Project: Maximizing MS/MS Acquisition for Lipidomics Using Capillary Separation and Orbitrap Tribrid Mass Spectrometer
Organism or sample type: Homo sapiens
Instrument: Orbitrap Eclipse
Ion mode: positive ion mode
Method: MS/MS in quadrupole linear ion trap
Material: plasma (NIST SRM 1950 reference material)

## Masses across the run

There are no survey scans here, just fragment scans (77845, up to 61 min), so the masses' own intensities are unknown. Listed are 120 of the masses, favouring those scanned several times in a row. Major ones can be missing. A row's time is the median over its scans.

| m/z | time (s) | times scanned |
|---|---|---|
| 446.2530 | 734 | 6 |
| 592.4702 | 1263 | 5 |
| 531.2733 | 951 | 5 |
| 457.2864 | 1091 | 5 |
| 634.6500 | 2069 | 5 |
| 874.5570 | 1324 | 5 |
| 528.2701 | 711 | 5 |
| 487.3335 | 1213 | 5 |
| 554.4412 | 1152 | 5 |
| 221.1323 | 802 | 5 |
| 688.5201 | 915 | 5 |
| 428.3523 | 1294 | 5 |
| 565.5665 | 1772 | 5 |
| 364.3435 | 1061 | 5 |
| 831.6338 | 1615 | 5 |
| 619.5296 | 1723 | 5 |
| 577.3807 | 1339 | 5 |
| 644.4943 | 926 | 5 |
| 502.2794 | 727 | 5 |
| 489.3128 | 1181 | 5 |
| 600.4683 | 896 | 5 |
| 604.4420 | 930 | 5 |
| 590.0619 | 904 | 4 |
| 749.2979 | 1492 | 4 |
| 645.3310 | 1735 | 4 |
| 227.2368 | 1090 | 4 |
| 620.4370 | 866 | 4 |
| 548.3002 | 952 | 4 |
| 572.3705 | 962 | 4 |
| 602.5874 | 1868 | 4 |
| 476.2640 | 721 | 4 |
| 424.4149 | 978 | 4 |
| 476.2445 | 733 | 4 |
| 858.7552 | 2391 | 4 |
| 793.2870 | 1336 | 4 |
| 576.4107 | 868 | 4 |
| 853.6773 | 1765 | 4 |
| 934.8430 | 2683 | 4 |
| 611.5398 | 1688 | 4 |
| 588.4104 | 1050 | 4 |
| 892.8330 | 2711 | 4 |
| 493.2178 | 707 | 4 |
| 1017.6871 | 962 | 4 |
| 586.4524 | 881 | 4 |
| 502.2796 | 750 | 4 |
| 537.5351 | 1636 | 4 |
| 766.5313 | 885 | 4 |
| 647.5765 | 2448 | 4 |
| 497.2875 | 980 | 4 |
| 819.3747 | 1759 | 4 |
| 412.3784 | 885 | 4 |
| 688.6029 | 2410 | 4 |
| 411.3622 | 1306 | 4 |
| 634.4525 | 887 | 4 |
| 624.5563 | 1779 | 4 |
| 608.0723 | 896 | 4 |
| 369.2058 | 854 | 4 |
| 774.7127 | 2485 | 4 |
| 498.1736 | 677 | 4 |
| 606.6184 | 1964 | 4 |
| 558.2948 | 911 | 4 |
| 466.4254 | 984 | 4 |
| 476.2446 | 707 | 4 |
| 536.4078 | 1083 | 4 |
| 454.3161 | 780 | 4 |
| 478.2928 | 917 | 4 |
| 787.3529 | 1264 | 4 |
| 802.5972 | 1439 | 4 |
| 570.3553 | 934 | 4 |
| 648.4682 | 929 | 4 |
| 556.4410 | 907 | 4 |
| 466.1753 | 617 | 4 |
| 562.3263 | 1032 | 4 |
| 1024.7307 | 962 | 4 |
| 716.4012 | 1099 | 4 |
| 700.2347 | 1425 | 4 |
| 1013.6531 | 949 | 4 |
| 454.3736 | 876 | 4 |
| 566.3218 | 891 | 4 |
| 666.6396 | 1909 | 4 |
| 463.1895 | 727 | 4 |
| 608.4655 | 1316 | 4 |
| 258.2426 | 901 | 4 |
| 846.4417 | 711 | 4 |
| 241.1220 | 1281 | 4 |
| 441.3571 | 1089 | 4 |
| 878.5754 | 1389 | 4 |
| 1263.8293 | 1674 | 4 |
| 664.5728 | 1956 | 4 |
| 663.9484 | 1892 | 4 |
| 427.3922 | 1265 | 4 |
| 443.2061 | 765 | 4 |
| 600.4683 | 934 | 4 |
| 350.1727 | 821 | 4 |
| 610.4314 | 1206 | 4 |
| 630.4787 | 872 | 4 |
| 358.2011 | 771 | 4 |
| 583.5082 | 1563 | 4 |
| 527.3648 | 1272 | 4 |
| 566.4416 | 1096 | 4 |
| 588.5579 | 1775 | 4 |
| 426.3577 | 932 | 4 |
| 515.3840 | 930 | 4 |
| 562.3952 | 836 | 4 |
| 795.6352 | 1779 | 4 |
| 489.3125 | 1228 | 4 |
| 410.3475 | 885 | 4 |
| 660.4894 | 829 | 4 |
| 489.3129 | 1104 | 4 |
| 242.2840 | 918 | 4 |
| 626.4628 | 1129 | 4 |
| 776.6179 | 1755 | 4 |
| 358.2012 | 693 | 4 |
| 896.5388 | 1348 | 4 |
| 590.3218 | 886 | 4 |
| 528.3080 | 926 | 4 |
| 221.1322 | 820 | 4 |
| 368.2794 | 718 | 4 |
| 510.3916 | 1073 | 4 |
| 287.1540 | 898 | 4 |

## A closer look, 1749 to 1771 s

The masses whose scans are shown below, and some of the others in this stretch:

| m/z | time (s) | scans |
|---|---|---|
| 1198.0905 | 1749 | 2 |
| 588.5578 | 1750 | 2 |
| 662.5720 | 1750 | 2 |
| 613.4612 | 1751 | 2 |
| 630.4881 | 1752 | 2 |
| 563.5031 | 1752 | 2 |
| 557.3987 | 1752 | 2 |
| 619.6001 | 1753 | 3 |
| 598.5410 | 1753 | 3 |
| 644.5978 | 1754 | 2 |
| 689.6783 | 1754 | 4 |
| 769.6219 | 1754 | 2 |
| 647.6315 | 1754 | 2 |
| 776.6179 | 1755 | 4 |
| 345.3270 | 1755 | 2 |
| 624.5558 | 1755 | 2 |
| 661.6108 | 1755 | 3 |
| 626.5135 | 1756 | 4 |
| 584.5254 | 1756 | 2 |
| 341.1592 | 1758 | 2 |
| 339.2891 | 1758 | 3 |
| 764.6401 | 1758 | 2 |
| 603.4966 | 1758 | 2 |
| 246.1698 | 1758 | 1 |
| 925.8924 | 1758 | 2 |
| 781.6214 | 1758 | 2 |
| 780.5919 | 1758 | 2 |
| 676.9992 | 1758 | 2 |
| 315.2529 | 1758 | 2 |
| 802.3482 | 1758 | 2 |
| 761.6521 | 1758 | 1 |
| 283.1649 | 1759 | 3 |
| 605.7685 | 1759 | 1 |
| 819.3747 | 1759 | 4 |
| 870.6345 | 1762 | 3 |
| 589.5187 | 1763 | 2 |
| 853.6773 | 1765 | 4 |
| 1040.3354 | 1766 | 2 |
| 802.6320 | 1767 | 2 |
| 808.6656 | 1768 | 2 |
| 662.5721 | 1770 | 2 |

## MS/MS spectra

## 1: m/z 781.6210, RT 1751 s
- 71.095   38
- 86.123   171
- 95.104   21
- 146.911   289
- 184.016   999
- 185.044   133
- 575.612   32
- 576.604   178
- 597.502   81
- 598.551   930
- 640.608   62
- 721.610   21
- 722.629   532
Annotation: Tentative composition C45H86N2O6P+. A better scan would help confirm this.

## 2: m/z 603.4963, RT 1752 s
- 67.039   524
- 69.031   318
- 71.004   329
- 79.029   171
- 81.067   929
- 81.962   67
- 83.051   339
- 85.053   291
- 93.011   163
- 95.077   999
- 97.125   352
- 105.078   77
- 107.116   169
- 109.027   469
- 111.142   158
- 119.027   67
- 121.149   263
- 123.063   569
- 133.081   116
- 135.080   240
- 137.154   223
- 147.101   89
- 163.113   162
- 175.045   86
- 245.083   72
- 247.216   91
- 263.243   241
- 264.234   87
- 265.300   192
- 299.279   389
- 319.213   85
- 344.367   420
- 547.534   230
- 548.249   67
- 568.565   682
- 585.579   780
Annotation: Tentative composition C36H68NaO5+. Another ion of the same compound would help confirm this.

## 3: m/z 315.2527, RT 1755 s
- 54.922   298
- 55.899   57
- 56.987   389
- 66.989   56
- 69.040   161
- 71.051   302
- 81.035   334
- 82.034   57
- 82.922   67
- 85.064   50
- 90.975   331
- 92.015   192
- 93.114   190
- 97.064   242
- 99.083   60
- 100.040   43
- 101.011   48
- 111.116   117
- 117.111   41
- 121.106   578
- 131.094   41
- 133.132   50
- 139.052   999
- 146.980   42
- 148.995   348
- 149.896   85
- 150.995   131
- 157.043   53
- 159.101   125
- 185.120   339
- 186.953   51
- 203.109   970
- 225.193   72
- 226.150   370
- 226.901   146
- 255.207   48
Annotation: Tentative composition C18H35O4+. Much of the strong signal is not assigned to this ion.

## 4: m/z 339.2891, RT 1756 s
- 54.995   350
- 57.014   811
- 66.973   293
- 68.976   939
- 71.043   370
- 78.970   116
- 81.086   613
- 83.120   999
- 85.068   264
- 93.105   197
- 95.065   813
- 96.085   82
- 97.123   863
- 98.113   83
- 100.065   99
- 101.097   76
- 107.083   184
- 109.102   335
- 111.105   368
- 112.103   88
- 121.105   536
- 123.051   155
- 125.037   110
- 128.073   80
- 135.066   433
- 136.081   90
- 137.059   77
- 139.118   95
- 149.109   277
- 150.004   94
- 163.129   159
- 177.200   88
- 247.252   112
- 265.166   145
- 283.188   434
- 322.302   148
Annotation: No formula scored well. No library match.

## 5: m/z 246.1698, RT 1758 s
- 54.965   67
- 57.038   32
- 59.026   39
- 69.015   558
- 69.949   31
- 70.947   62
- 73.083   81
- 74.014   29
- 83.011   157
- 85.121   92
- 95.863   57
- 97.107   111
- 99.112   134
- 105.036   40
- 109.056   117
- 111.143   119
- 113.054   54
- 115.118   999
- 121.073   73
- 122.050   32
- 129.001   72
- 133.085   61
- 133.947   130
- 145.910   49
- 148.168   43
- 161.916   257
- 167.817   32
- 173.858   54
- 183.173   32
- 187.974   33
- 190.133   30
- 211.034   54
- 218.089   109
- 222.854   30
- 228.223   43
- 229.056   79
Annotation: Tentative composition C12H24NO4+. Much of the strong signal is not assigned to this ion.

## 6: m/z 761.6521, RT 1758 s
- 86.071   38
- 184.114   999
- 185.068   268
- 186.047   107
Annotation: Tentative composition C43H90N2O6P+. A better scan would help confirm this.

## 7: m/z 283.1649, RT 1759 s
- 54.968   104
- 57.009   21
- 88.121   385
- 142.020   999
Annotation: Tentative composition C14H23N2O4+. A better scan would help confirm this. Much of the strong signal is not assigned to this ion.

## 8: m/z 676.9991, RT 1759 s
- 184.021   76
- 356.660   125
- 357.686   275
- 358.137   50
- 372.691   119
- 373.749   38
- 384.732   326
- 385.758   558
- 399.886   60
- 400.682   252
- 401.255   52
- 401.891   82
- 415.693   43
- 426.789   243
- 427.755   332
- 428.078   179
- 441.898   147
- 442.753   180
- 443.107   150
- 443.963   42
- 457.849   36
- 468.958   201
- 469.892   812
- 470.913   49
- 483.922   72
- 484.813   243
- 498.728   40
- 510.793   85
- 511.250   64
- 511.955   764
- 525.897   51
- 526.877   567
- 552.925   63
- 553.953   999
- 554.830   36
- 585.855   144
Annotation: Likely inorganic or metal-containing ion. Confidence 0.65.

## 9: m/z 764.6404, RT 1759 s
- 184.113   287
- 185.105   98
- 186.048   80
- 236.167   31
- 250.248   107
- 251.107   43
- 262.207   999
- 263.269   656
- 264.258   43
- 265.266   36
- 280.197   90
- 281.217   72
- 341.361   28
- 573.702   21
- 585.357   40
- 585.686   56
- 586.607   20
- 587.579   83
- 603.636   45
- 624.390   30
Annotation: Tentative composition C46H86NO7+. Much of the strong signal is not assigned to this ion.

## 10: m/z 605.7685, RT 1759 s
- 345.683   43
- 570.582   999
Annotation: Likely inorganic or metal-containing ion. Confidence 0.65.

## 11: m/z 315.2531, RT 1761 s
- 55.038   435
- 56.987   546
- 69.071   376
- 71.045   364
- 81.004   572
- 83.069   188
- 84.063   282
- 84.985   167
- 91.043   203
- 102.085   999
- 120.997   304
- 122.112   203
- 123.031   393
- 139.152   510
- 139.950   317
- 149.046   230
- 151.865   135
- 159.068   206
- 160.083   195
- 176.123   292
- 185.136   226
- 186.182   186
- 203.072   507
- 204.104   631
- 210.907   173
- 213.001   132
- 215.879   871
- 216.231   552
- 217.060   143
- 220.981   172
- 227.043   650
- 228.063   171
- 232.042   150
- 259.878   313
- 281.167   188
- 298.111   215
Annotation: Tentative composition C18H35O4+. Much of the strong signal is not assigned to this ion.

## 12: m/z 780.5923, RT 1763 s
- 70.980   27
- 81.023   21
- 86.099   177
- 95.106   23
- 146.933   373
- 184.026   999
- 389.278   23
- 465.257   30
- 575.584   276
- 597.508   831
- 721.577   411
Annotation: Tentative composition C45H83NO7P+. A better scan would help confirm this.

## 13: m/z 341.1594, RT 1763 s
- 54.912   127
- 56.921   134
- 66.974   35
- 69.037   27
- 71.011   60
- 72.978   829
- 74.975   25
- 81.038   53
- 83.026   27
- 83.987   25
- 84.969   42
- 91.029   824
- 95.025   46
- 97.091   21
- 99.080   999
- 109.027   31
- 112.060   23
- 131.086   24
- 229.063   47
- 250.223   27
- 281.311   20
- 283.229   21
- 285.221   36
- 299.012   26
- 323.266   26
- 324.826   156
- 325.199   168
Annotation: No formula scored well. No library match.

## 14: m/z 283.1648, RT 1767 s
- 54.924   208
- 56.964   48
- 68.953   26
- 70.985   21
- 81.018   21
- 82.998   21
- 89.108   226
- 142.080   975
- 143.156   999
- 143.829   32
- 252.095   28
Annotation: Tentative composition C14H23N2O4+. A better scan would help confirm this. Much of the strong signal is not assigned to this ion.

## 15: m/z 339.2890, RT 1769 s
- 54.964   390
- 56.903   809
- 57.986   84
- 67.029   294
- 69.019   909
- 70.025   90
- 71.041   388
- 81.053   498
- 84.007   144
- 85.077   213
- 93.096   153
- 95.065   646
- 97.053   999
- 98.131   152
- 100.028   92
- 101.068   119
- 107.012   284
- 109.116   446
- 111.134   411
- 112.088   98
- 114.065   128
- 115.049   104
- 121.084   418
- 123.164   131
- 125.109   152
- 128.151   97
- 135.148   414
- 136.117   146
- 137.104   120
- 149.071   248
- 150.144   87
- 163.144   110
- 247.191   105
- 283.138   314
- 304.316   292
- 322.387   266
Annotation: No formula scored well. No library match.

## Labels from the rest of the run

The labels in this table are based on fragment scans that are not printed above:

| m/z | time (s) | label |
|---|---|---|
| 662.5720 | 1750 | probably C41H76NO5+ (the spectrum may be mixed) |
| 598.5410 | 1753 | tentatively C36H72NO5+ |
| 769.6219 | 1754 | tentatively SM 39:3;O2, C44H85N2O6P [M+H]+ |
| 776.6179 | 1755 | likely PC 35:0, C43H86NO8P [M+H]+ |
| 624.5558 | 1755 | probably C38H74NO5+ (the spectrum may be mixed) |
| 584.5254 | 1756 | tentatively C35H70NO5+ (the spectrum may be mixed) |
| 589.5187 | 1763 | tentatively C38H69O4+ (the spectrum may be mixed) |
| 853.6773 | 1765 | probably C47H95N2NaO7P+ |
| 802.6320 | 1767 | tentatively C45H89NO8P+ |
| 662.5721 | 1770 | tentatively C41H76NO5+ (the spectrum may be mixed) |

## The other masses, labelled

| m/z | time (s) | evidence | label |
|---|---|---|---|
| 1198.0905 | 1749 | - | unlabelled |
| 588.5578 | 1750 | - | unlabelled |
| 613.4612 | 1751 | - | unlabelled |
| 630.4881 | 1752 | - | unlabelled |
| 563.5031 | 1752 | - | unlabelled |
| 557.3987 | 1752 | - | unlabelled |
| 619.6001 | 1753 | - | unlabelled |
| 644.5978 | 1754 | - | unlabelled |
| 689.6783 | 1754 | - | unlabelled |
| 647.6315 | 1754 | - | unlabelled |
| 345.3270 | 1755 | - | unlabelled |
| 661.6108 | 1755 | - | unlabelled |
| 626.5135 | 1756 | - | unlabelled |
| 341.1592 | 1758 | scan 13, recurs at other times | unlabelled (perhaps background, or a peak's tail) |
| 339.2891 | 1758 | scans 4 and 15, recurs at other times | unlabelled (perhaps background, or a peak's tail) |
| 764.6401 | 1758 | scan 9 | tentatively C46H86NO7+ (the spectrum may be mixed) |
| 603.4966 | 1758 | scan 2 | tentatively C36H68NaO5+ |
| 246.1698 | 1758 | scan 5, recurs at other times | tentatively C12H24NO4+ (the spectrum may be mixed) (perhaps background, or a peak's tail) |
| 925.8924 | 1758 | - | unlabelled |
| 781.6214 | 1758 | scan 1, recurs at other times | tentatively C45H86N2O6P+ (perhaps background, or a peak's tail) |
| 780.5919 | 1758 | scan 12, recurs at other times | tentatively C45H83NO7P+ (perhaps background, or a peak's tail) |
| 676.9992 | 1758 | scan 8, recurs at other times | probably an inorganic or metal-containing ion (perhaps background, or a peak's tail) |
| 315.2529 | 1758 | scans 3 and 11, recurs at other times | tentatively C18H35O4+ (the spectrum may be mixed) (perhaps background, or a peak's tail) |
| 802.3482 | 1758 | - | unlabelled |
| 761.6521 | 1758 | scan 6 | tentatively C43H90N2O6P+ |
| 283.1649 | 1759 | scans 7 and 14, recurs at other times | tentatively C14H23N2O4+ (the spectrum may be mixed) (perhaps background, or a peak's tail) |
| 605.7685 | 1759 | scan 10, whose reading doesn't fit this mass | unlabelled |
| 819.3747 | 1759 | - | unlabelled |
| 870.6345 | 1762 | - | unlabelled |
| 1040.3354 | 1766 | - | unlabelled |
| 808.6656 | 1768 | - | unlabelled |